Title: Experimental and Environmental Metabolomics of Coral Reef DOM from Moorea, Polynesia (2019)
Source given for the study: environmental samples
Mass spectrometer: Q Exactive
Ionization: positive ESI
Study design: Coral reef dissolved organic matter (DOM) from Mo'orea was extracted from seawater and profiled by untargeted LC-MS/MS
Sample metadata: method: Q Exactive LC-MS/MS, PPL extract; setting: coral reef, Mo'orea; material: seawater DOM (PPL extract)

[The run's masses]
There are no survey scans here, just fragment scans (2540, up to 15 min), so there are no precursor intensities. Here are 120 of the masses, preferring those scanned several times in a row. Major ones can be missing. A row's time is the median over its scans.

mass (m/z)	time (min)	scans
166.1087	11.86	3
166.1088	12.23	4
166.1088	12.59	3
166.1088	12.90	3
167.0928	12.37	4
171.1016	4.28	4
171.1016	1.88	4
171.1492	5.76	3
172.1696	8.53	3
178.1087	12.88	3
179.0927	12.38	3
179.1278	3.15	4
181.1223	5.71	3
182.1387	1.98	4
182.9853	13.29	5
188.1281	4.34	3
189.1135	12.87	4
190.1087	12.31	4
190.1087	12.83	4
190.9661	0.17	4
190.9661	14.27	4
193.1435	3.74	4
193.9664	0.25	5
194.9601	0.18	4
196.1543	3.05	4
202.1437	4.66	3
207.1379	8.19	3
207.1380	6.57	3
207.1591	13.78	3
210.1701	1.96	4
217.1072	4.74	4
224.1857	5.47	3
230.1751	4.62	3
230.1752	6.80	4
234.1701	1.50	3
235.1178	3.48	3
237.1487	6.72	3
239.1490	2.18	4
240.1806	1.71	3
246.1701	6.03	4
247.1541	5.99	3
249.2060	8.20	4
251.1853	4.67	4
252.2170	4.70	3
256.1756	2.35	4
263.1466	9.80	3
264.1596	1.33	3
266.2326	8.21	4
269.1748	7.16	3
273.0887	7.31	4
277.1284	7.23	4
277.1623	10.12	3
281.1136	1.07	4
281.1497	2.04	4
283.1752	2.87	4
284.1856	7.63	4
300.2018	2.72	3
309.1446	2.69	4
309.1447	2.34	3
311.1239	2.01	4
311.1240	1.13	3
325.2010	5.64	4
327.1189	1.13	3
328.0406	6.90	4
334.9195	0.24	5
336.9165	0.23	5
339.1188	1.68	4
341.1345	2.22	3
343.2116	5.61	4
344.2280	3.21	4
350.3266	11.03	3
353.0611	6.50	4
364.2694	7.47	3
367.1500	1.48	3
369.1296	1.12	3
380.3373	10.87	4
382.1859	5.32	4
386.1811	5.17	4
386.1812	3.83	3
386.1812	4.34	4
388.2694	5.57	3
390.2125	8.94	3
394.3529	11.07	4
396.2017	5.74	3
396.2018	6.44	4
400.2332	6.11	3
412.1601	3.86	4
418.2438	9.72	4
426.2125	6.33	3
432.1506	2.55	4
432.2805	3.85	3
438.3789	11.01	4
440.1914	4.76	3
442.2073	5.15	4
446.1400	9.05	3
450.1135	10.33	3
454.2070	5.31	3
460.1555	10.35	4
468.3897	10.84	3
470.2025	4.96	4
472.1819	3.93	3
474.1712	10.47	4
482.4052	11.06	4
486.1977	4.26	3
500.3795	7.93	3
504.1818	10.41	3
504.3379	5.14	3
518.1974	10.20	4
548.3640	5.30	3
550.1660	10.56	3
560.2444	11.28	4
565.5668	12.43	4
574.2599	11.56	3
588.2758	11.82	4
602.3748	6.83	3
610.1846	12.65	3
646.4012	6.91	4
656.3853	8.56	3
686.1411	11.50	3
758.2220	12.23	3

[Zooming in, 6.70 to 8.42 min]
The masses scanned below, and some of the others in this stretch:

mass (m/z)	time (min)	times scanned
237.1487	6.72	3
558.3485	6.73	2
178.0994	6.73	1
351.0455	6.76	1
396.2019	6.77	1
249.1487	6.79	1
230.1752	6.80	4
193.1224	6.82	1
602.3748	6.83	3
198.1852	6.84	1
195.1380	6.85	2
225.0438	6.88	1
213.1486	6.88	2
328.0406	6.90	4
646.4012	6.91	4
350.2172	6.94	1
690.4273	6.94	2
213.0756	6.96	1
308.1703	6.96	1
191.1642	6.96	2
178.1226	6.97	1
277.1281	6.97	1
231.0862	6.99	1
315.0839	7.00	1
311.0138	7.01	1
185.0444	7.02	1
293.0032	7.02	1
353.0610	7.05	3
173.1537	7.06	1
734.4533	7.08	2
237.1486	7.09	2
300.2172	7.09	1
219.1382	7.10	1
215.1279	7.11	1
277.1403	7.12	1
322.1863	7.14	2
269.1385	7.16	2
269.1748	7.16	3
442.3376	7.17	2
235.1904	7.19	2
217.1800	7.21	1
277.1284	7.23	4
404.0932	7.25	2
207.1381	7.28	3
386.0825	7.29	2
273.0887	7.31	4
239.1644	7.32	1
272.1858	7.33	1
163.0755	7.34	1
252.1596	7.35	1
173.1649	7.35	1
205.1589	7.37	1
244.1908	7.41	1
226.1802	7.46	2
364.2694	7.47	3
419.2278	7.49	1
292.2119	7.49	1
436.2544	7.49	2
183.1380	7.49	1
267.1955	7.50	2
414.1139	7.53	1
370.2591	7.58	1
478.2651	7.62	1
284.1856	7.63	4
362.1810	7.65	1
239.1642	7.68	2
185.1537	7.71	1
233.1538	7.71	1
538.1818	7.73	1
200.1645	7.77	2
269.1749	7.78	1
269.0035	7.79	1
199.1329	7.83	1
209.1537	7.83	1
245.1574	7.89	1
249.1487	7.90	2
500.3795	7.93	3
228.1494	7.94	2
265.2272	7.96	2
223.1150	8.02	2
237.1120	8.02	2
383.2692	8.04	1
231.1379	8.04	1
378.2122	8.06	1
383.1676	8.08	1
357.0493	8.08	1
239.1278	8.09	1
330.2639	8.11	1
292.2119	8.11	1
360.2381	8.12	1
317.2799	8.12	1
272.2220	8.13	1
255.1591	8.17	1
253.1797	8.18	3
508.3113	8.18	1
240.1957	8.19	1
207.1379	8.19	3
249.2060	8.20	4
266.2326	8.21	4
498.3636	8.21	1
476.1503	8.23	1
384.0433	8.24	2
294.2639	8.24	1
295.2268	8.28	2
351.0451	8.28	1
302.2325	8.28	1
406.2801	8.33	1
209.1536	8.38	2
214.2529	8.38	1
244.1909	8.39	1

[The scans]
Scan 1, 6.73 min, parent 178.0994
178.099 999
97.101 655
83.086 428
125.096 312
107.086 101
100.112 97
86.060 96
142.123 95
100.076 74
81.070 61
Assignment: [M+H]+ of C8H16ClNO; best candidate, uncertain: 8-chlorooctanamide, NC(=O)CCCCCCCCl. Class: Fatty Acyls.
Fragment ions:
m/z 81.070 C6H9+
m/z 83.086 C6H11+ (C2H6ClNO lost)
m/z 86.060 C4H8NO+ (C4H9Cl lost)
m/z 97.101 C7H13+ (CH4ClNO lost)
m/z 100.076 C5H10NO+ (C3H7Cl lost)
m/z 100.112 C6H14N+ (C2H3ClO lost)
m/z 142.123 C8H16NO+ (HCl lost)
m/z 178.099 precursor
Candidates for C8H16ClNO [M+H]+, with the chance of each:
8-chlorooctanamide, NC(=O)CCCCCCCCl, p=0.64
none of these, p=0.36

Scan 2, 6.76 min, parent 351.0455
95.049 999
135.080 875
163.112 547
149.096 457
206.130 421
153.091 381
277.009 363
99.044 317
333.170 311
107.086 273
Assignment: Low-mass fragments fit 149.096 C10H13O+, 135.080 C9H11O+, 107.086 C8H11+, 99.044 C5H7O2+, 95.049 C6H7O+. Tentative formulas, best first: C17H16ClO4S+, score 0.12. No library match.

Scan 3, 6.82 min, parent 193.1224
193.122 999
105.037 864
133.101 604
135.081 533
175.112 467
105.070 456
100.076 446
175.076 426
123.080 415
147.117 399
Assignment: Composition C12H17O2+; not identified further.
Fragment ions:
m/z 105.070 C8H9+ (C4H8O2 lost)
m/z 123.080 C8H11O+ (C4H6O lost)
m/z 133.101 C10H13+ (C2H4O2 lost)
m/z 135.081 C9H11O+ (C3H6O lost)
m/z 147.117 C11H15+ (CH2O2 lost)
m/z 175.112 C12H15O+ (H2O lost)
m/z 193.122 precursor

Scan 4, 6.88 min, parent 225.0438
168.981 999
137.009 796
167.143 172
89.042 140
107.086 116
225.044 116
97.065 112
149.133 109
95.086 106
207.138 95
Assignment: Mass differences fit C4H8 to 168.981. Low-mass fragments fit 97.065 C6H9O+. Tentative formulas, best first: C8H9N4O2S+, score 0.39. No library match.

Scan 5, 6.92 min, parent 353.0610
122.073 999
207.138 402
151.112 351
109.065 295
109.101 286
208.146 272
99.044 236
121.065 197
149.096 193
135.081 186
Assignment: Low-mass fragments fit 151.112 C10H15O+, 149.096 C10H13O+, 135.081 C9H11O+, 121.065 C8H9O+, 109.101 C8H13+, 109.065 C7H9O+, 99.044 C5H7O2+. No confident formula. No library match.

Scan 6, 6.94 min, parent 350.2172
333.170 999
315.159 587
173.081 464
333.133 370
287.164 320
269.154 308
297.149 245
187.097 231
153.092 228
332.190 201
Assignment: Best ion formula, uncertain: C16H32NO7+. A better scan would help confirm this. Much of the strong signal is not assigned to this ion.

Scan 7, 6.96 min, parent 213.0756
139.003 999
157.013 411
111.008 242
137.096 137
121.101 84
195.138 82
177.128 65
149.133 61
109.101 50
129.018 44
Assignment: Likely formula C10H12O5 ([M+H]+, ion C10H13O5+).
Fragment ions:
m/z 111.008 C5H3O3+ (C5H10O2 lost)
m/z 129.018 C5H5O4+ (C5H8O lost)
m/z 157.013 C6H5O5+ (C4H8 lost)
Candidates for C10H12O5 [M+H]+, with the chance of each:
butyl 2-(2,5-dioxofuran-3-yl)acetate, CCCCOC(=O)CC1=CC(=O)OC1=O, p=0.08
5-butoxycarbonylfuran-2-carboxylic acid, CCCCOC(=O)c1ccc(C(=O)O)o1, p=0.04
CC(C)COC(=O)C=C1C=C(O)C(=O)O1, p=0.04
none of these, p=0.84

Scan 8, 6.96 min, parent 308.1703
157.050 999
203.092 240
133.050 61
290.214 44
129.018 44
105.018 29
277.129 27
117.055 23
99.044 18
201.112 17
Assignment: Likely formula C13H22O7 ([M+NH4]+, ion C13H26NO7+).
Fragment ions:
m/z 129.018 C5H5O4+
m/z 133.050 C5H9O4+ (C8H17NO3 lost)
m/z 157.050 C7H9O4+
m/z 203.092 C9H15O5+ (C4H11NO2 lost)

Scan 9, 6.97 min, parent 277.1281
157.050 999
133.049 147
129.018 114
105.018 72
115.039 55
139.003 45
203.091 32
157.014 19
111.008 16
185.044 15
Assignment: Level 2: Triethyl citrate | C12H20O7 | [M+H]+ | CCOC(=O)CC(O)(CC(=O)OCC)C(=O)OCC. Class: Organic acids and derivatives / Carboxylic acids and derivatives.
Fragment ions:
m/z 105.018 C3H5O4+ (C9H16O3 lost)
m/z 111.008 C5H3O3+
m/z 115.039 C5H7O3+ (C7H14O4 lost)
m/z 129.018 C5H5O4+ (C7H16O3 lost)
m/z 133.049 C5H9O4+ (C7H12O3 lost)
m/z 157.050 C7H9O4+ (C5H12O3 lost)
m/z 203.091 C9H15O5+ (C3H6O2 lost)

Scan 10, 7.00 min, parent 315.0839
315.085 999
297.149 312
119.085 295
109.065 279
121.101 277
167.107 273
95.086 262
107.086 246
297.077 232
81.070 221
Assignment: Appears at about the same time as scan 9, and together they fit one molecule, C12H20O7, as [M+H]+ there and [M+K]+ here. From this scan alone: Best ion formula, uncertain: C15H16NaO6+. This spectrum alone may not be enough to confirm it.
Fragment ions:
m/z 81.070 C6H9+
m/z 95.086 C7H11+
m/z 107.086 C8H11+
m/z 109.065 C7H9O+
m/z 119.085 C9H11+ (C6H5NaO6 lost)
m/z 121.101 C9H13+ (C6H3NaO6 lost)
m/z 315.085 precursor

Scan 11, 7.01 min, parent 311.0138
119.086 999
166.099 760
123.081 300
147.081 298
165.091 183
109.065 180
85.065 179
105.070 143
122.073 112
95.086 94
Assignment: Low-mass fragments fit 109.065 C7H9O+, 105.070 C8H9+, 95.086 C7H11+, 85.065 C5H9O+. No confident formula. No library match.

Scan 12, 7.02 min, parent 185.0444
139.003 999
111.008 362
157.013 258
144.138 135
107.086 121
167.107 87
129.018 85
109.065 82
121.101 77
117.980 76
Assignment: Best ion formula, uncertain: C8H9O5+. This spectrum alone may not be enough to confirm it.
Fragment ions:
m/z 111.008 C5H3O3+ (C3H6O2 lost)
m/z 129.018 C5H5O4+ (C3H4O lost)
m/z 157.013 C6H5O5+ (C2H4 lost)
Candidates, with the chance of each:
3-ethoxycarbonylpent-2-enedioic acid, CCOC(=O)C(=CC(=O)O)CC(=O)O as [M+H-H2O]+, p=0.18
ethyl 2-(2,5-dioxofuran-3-yl)acetate, CCOC(=O)CC1=CC(=O)OC1=O as [M+H]+, p=0.13
Ethyl aconitate, CCOC(=O)C=C(CC(=O)O)C(=O)O as [M+H-H2O]+, p=0.10
ethyl (2E)-2-(4-hydroxy-5-oxofuran-2-ylidene)acetate, CCOC(=O)C=C1C=C(O)C(=O)O1 as [M+H]+, p=0.03
none of these, p=0.56

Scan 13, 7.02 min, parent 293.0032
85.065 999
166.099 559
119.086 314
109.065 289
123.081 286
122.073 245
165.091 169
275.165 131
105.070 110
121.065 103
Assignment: Low-mass fragments fit 85.065 C5H9O+. No confident formula. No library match.

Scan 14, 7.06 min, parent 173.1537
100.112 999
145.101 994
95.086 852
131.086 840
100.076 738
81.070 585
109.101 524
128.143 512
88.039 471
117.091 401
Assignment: Mass differences fit C4H8 to 117.091. Low-mass fragments fit 128.143 C8H18N+, 117.091 C6H13O2+, 100.112 C6H14N+, 100.076 C5H10NO+. No confident formula. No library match.

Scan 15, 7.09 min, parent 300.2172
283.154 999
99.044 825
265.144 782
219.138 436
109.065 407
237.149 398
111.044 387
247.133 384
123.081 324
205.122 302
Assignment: Best ion formula, uncertain: C16H30NO4+. A better scan would help confirm this.
Fragment ions:
m/z 99.044 C5H7O2+
m/z 109.065 C7H9O+ (C9H21NO3 lost)
m/z 111.044 C6H7O2+ (C10H23NO2 lost)
m/z 123.081 C8H11O+ (C8H19NO3 lost)
m/z 205.122 C13H17O2+
m/z 219.138 C14H19O2+
m/z 237.149 C14H21O3+

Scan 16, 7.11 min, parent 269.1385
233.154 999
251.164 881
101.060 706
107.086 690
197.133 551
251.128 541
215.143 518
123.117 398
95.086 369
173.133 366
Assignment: Composition C14H21O5+; not identified further.
Fragment ions:
m/z 95.086 C7H11+ (C7H10O5 lost)
m/z 101.060 C5H9O2+ (C9H12O3 lost)
m/z 107.086 C8H11+ (C6H10O5 lost)
m/z 123.117 C9H15+ (C5H6O5 lost)
m/z 173.133 C13H17+ (CH4O5 lost)
m/z 251.128 C14H19O4+ (H2O lost)

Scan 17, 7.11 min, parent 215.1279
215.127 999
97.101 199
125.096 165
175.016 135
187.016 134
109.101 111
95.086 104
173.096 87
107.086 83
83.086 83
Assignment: Likely formula C11H18O4 ([M+H]+, ion C11H19O4+).
Fragment ions:
m/z 83.086 C6H11+ (C5H8O4 lost)
m/z 95.086 C7H11+ (C4H8O4 lost)
m/z 97.101 C7H13+ (C4H6O4 lost)
m/z 107.086 C8H11+ (C3H8O4 lost)
m/z 109.101 C8H13+ (C3H6O4 lost)
m/z 125.096 C8H13O+ (C3H6O3 lost)
m/z 215.127 precursor

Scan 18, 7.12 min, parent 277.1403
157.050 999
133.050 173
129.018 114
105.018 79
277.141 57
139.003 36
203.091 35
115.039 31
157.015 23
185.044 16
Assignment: Best ion formula, uncertain: C14H22NaO4+. A better scan would help confirm this.
Fragment ions:
m/z 105.018 C3H5O4+ (C11H17Na lost)
m/z 129.018 C5H5O4+ (C9H17Na lost)
m/z 133.050 C5H9O4+ (C9H13Na lost)
m/z 157.050 C7H9O4+ (C7H13Na lost)
m/z 277.141 precursor

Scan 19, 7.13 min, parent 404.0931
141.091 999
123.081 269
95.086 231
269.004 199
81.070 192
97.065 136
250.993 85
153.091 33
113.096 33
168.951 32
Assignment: Low-mass fragments fit 141.091 C8H13O2+, 123.081 C8H11O+, 97.065 C6H9O+, 95.086 C7H11+, 81.070 C6H9+. Tentative formulas, best first: C23H15FNO5+, score 0.24; C14H18N3O11+, score 0.16; C16H23NO7PS+, score 0.14. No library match.

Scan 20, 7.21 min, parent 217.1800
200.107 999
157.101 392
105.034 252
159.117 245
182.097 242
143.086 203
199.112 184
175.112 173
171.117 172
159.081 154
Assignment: Likely formula C12H24O3 ([M+H]+, ion C12H25O3+). Much of the strong signal is not assigned to this ion.

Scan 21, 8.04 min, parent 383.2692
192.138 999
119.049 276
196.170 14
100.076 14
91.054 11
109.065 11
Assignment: Composition C24H35N2O2+; not identified further.
Fragment ions:
m/z 119.049 C8H7O+
m/z 192.138 C12H18NO+ (C12H17NO lost)

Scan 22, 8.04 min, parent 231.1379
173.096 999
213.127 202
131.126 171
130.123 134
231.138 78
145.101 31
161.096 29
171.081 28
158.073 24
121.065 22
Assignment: Composition C15H19O2+; not identified further.
Fragment ions:
m/z 173.096 C12H13O+ (C3H6O lost)
m/z 213.127 C15H17O+ (H2O lost)
m/z 231.138 precursor

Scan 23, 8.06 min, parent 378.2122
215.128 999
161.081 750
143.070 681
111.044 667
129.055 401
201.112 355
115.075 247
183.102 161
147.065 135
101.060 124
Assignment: Likely formula C17H28O8 ([M+NH4]+, ion C17H32NO8+). Class: Carboxylic acids and derivatives.
Fragment ions:
m/z 101.060 C5H9O2+
m/z 111.044 C6H7O2+
m/z 115.075 C6H11O2+
m/z 129.055 C6H9O3+
m/z 143.070 C7H11O3+
m/z 147.065 C6H11O4+
m/z 161.081 C7H13O4+
m/z 183.102 C10H15O3+ (C7H17NO5 lost)
m/z 201.112 C10H17O4+ (C7H15NO4 lost)
m/z 215.128 C11H19O4+ (C6H13NO4 lost)
Candidates for C17H28O8 [M+NH4]+, with the chance of each:
COC(=O)CCCCC(=O)OCCCCOC(=O)CCCCC(=O)O (in silico), p=0.07
O=C(O)CCCCCC(=O)OCCCCOC(=O)CCCCC(=O)O (in silico), p=0.04
none of these, p=0.89

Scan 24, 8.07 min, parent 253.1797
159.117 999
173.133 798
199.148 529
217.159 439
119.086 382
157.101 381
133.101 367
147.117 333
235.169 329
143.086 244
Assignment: Composition C15H25O3+; not identified further.
Fragment ions:
m/z 119.086 C9H11+ (C6H14O3 lost)
m/z 133.101 C10H13+ (C5H12O3 lost)
m/z 147.117 C11H15+ (C4H10O3 lost)
m/z 157.101 C12H13+
m/z 159.117 C12H15+
m/z 173.133 C13H17+
m/z 199.148 C15H19+ (3 H2O lost)
m/z 217.159 C15H21O+ (2 H2O lost)
m/z 235.169 C15H23O2+ (H2O lost)

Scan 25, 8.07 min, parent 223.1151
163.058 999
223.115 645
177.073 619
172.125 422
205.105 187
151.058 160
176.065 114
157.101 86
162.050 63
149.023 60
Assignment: Composition C13H19OS+; not identified further.
Fragment ions:
m/z 151.058 C9H11S+ (C4H8O lost)
m/z 157.101 C12H13+
m/z 163.058 C10H11S+ (C3H8O lost)
m/z 172.125 C13H16+•
m/z 176.065 C11H12S+•
m/z 177.073 C11H13S+ (C2H6O lost)
m/z 205.105 C13H17S+ (H2O lost)
m/z 223.115 precursor

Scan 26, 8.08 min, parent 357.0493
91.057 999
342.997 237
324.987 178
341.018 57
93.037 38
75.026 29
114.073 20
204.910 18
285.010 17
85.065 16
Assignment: Tentative formulas, best first: C15H18ClN2O2S2+, score 0.12. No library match.

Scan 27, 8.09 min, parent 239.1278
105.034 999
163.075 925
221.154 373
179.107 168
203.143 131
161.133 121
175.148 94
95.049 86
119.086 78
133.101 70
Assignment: Likely formula C13H18O4 ([M+H]+, ion C13H19O4+).
Fragment ions:
m/z 95.049 C6H7O+ (C7H12O3 lost)
m/z 105.034 C7H5O+ (C6H14O3 lost)
m/z 119.086 C9H11+ (C4H8O4 lost)
m/z 133.101 C10H13+ (C3H6O4 lost)
m/z 161.133 C12H17+ (CH2O4 lost)
m/z 163.075 C10H11O2+ (C3H8O2 lost)
m/z 179.107 C11H15O2+ (C2H4O2 lost)

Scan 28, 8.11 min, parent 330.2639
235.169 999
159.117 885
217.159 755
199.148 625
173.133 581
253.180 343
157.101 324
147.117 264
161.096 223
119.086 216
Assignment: Likely formula C18H32O4 ([M+NH4]+, ion C18H36NO4+).
Fragment ions:
m/z 119.086 C9H11+
m/z 147.117 C11H15+
m/z 157.101 C12H13+
m/z 159.117 C12H15+
m/z 161.096 C11H13O+
m/z 173.133 C13H17+
m/z 199.148 C15H19+
m/z 217.159 C15H21O+
m/z 235.169 C15H23O2+
m/z 253.180 C15H25O3+

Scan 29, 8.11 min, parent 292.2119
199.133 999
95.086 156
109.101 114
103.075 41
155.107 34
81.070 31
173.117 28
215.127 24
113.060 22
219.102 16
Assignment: Likely formula C14H26O5 ([M+NH4]+, ion C14H30NO5+). Class: Fatty Acyls.
Fragment ions:
m/z 95.086 C7H11+
m/z 103.075 C5H11O2+ (C9H19NO3 lost)
m/z 109.101 C8H13+
m/z 199.133 C11H19O3+
Candidates for C14H26O5 [M+NH4]+, with the chance of each:
COCCOCCOC(=O)CCCCCCC(C)=O (in silico), p=0.12
none of these, p=0.88

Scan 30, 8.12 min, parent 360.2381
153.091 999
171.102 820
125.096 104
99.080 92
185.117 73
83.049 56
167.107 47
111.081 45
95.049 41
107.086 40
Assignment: Best ion formula, uncertain: C18H34NO6+.
Fragment ions:
m/z 83.049 C5H7O+
m/z 95.049 C6H7O+
m/z 99.080 C6H11O+
m/z 107.086 C8H11+
m/z 111.081 C7H11O+
m/z 125.096 C8H13O+
m/z 153.091 C9H13O2+
m/z 167.107 C10H15O2+ (C8H19NO4 lost)
m/z 171.102 C9H15O3+ (C9H19NO3 lost)
m/z 185.117 C10H17O3+ (C8H17NO3 lost)

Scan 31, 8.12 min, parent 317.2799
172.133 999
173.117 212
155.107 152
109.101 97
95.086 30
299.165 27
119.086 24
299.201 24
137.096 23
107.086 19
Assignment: Tentative formulas, best first: C17H37N2O3+, score 0.59. Under C17H37N2O3+: fragments: 173.117 C9H17O3+, 172.133 C9H18NO2+, 155.107 C9H15O2+, 109.101 C8H13+. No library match.

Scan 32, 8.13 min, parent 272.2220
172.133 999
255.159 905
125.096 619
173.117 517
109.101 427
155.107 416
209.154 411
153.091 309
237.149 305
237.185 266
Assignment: Composition C15H30NO3+; not identified further.
Fragment ions:
m/z 109.101 C8H13+ (C7H17NO3 lost)
m/z 125.096 C8H13O+ (C7H17NO2 lost)
m/z 155.107 C9H15O2+ (C6H15NO lost)
m/z 172.133 C9H18NO2+ (C6H12O lost)
m/z 173.117 C9H17O3+ (C6H13N lost)
m/z 209.154 C13H21O2+
m/z 237.185 C15H25O2+ (H2O + NH3 lost)

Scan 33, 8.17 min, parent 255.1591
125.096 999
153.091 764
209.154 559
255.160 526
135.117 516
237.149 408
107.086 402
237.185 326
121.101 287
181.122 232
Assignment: Composition C14H23O4+; not identified further.
Fragment ions:
m/z 107.086 C8H11+ (C6H12O4 lost)
m/z 121.101 C9H13+ (C5H10O4 lost)
m/z 125.096 C8H13O+ (C6H10O3 lost)
m/z 135.117 C10H15+ (C4H8O4 lost)
m/z 153.091 C9H13O2+ (C5H10O2 lost)
m/z 181.122 C11H17O2+ (C3H6O2 lost)
m/z 209.154 C13H21O2+ (CH2O2 lost)
m/z 237.149 C14H21O3+ (H2O lost)
m/z 255.160 precursor

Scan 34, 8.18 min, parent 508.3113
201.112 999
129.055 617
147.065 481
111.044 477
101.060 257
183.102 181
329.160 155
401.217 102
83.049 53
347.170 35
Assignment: Likely O=C(CCCCC(=O)OCCCCOC(=O)CCCCC(=O)OCCCCO)OCCCCO (C24H42O10, [M+NH4]+). Class: Carboxylic acids and derivatives.
Fragment ions:
m/z 83.049 C5H7O+
m/z 101.060 C5H9O2+
m/z 111.044 C6H7O2+
m/z 129.055 C6H9O3+
m/z 147.065 C6H11O4+
m/z 183.102 C10H15O3+
m/z 201.112 C10H17O4+ (piece *C(=O)CCCCC(=O)OCCCCO)
Candidates for C24H42O10 [M+NH4]+, with the chance of each:
O=C(CCCCC(=O)OCCCCOC(=O)CCCCC(=O)OCCCCO)OCCCCO, p=0.78
none of these, p=0.22

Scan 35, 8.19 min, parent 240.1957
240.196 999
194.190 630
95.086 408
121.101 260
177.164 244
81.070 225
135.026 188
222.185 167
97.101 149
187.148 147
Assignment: Composition C14H26NO2+; not identified further.
Fragment ions:
m/z 81.070 C6H9+ (C8H17NO2 lost)
m/z 95.086 C7H11+ (C7H15NO2 lost)
m/z 97.101 C7H13+ (C7H13NO2 lost)
m/z 121.101 C9H13+ (C5H13NO2 lost)
m/z 177.164 C13H21+ (CH5NO2 lost)
m/z 187.148 C14H19+ (2 H2O + NH3 lost)
m/z 194.190 C13H24N+ (CH2O2 lost)
m/z 222.185 C14H24NO+ (H2O lost)
m/z 240.196 precursor

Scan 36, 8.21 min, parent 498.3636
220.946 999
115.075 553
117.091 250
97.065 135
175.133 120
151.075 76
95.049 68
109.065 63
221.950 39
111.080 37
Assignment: Likely formula C24H48O9 ([M+NH4]+, ion C24H52NO9+).
Fragment ions:
m/z 95.049 C6H7O+
m/z 97.065 C6H9O+
m/z 109.065 C7H9O+
m/z 115.075 C6H11O2+
m/z 117.091 C6H13O2+
m/z 151.075 C9H11O2+
m/z 175.133 C9H19O3+

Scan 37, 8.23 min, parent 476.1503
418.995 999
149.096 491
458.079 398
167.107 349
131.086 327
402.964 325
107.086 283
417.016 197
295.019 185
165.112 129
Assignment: Low-mass fragments fit 167.107 C10H15O2+, 165.112 C7H17O4+, 149.096 C10H13O+, 131.086 C10H11+, 107.086 C8H11+. No confident formula. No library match.

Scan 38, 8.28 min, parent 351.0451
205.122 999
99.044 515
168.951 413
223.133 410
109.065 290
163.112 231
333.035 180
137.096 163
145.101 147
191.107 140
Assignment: Mass differences fit H2O to 333.035. Low-mass fragments fit 145.101 C11H13+, 137.096 C9H13O+, 109.065 C7H9O+, 99.044 C5H7O2+. No confident formula. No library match.

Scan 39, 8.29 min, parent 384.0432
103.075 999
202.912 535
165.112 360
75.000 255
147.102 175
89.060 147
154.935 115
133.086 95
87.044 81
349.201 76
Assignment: Low-mass fragments fit 165.112 C7H17O4+, 147.102 C7H15O3+, 133.086 C6H13O3+, 103.075 C5H11O2+, 89.060 C4H9O2+, 87.044 C4H7O2+. Tentative formulas, best first: C14H20Cl2NO5S+, score 0.16. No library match.

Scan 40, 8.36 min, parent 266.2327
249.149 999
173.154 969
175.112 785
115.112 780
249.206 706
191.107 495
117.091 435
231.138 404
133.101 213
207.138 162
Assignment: Likely formula C13H28O4 ([M+NH4]+, ion C13H32NO4+). Class: Organooxygen compounds.
Fragment ions:
m/z 115.112 C7H15O+
m/z 117.091 C6H13O2+
m/z 133.101 C10H13+
m/z 173.154 C10H21O2+
m/z 249.206 C13H29O4+ (NH3 lost)

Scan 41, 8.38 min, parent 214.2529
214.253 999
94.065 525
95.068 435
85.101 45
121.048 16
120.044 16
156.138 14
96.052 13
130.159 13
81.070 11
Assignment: Composition C14H32N+; not identified further.

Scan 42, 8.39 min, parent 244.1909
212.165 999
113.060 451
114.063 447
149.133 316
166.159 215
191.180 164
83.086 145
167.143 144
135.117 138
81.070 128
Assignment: Likely formula C13H25NO3 ([M+H]+, ion C13H26NO3+).
Fragment ions:
m/z 81.070 C6H9+ (C7H17NO3 lost)
m/z 83.086 C6H11+ (C7H15NO3 lost)
m/z 113.060 C6H9O2+ (C7H17NO lost)
m/z 135.117 C10H15+
m/z 149.133 C11H17+
m/z 166.159 C11H20N+ (C2H6O3 lost)
m/z 167.143 C11H19O+ (C2H7NO2 lost)
m/z 212.165 C12H22NO2+ (CH4O lost)

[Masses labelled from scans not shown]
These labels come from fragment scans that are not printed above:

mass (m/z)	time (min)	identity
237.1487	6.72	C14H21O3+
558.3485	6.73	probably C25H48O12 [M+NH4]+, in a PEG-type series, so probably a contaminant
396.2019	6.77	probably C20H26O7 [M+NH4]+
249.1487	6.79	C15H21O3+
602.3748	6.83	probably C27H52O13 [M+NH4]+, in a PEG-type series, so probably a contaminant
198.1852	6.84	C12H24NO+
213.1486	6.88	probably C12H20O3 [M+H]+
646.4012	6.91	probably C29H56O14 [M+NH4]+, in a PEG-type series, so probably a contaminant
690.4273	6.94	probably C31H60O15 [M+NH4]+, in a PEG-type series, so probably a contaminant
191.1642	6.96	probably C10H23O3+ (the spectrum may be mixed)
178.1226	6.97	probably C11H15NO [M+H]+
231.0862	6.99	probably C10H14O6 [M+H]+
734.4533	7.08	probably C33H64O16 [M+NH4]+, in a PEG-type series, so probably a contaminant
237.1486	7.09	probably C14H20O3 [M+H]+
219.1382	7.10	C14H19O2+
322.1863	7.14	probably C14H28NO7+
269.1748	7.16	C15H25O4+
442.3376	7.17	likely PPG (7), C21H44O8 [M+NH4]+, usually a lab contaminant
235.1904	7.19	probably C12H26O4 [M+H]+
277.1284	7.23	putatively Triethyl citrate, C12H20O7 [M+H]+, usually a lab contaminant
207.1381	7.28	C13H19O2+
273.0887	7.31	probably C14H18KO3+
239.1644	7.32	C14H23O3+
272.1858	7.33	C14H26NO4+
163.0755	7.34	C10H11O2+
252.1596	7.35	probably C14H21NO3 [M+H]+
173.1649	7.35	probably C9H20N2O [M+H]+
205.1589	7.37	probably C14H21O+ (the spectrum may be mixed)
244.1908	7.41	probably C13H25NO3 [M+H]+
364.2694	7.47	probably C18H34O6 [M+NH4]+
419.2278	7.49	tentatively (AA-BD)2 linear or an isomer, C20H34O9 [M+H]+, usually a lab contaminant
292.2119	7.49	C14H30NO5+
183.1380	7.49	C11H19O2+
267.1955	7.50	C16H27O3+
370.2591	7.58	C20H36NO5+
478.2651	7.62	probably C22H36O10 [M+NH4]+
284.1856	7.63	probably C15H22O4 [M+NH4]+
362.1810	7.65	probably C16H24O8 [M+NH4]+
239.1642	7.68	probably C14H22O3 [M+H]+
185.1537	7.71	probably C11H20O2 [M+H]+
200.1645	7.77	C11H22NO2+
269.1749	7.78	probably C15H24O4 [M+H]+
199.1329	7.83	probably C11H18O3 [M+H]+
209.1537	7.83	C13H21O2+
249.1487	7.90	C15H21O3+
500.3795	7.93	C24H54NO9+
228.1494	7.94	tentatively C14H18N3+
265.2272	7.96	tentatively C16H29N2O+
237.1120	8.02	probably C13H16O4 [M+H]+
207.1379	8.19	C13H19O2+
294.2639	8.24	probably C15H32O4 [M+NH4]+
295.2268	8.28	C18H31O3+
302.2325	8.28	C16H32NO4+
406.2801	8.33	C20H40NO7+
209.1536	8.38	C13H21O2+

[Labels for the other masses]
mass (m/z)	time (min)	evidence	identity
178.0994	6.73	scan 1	tentatively 8-chlorooctanamide, C8H16ClNO [M+H]+
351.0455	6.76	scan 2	not assigned
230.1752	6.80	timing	probably [M+NH4]+ of the molecule that gives 213.1486 (C12H20O3)
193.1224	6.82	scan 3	C12H17O2+
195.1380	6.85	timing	probably [M+H-H2O]+ of the molecule that gives 213.1486 (C12H20O3)
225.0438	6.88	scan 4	not assigned
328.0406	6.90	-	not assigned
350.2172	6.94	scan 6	tentatively C16H32NO7+ (the spectrum may be mixed)
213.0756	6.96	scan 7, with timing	probably [M+H-H2O]+ of the molecule that gives 231.0862 (C10H14O6)
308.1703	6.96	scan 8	probably C13H22O7 [M+NH4]+
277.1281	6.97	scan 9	putatively Triethyl citrate, C12H20O7 [M+H]+, usually a lab contaminant
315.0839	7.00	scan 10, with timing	tentatively C15H16NaO6+, though it may just be [M+K]+ of the molecule that gives 277.1281 (putatively Triethyl citrate), usually a lab contaminant
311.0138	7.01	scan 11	not assigned
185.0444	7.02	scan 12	tentatively C8H9O5+
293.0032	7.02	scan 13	not assigned
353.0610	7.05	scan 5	not assigned
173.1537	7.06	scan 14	not assigned
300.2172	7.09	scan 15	tentatively C16H30NO4+
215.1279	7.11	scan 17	probably C11H18O4 [M+H]+
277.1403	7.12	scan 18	tentatively C14H22NaO4+
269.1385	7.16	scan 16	C14H21O5+
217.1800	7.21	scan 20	probably C12H24O3 [M+H]+ (the spectrum may be mixed)
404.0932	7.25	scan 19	not assigned
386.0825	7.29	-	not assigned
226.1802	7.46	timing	probably [M+H-H2O]+ of the molecule that gives 244.1908 (C13H25NO3)
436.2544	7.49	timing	probably [M+NH4]+ of the molecule that gives 419.2278 (tentatively (AA-BD)2 linear or an isomer), usually a lab contaminant
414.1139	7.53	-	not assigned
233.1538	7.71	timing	probably [M+H-2H2O]+ of the molecule that gives 269.1749 (C15H24O4)
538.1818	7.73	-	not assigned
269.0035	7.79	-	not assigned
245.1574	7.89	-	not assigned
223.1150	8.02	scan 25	C13H19OS+
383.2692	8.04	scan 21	C24H35N2O2+
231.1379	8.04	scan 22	C15H19O2+
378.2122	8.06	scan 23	probably C17H28O8 [M+NH4]+
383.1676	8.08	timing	probably [M+Na]+ of the molecule that gives 378.2122 (C17H28O8)
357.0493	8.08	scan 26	not assigned
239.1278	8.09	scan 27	probably C13H18O4 [M+H]+
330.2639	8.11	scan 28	probably C18H32O4 [M+NH4]+
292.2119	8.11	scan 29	probably C14H26O5 [M+NH4]+
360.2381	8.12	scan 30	tentatively C18H34NO6+
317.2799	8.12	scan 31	not assigned
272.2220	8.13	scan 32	C15H30NO3+
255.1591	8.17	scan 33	C14H23O4+
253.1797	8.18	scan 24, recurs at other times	C15H25O3+ (perhaps background, or a peak's tail)
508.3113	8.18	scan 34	likely O=C(CCCCC(=O)OCCCCOC(=O)CCCCC(=O)OCCCCO)OCCCCO, C24H42O10 [M+NH4]+, usually a lab contaminant
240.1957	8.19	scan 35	C14H26NO2+
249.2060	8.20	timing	probably [M+H]+ of the molecule that gives 266.2326 (C13H28O4)
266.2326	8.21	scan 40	probably C13H28O4 [M+NH4]+
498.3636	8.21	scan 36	probably C24H48O9 [M+NH4]+
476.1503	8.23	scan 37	not assigned
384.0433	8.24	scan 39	not assigned
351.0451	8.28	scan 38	not assigned
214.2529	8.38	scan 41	probably C14H32N+
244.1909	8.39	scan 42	probably C13H25NO3 [M+H]+

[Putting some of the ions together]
- At 6.88 min, 3 masses probably come from one molecule, C12H20O3: 213.1486 [M+H]+, 230.1752 [M+NH4]+ and 195.1380 [M+H-H2O]+.
- At 6.99 min, 2 masses probably come from one molecule, C10H14O6: 231.0862 [M+H]+ and 213.0756 [M+H-H2O]+.
- At 7.41 min, 2 masses probably come from one molecule, C13H25NO3: 244.1908 [M+H]+ and 226.1802 [M+H-H2O]+.
- At 7.49 min, 2 masses probably come from one molecule, tentatively (AA-BD)2 linear or an isomer (C20H34O9), usually a lab contaminant: 419.2278 [M+H]+ and 436.2544 [M+NH4]+.
- At 7.78 min, 2 masses probably come from one molecule, C15H24O4: 269.1749 [M+H]+ and 233.1538 [M+H-2H2O]+.
- At 8.06 min, 2 masses probably come from one molecule, C17H28O8: 378.2122 [M+NH4]+ and 383.1676 [M+Na]+.
- At 8.21 min, 2 masses probably come from one molecule, C13H28O4: 266.2326 [M+NH4]+ and 249.2060 [M+H]+.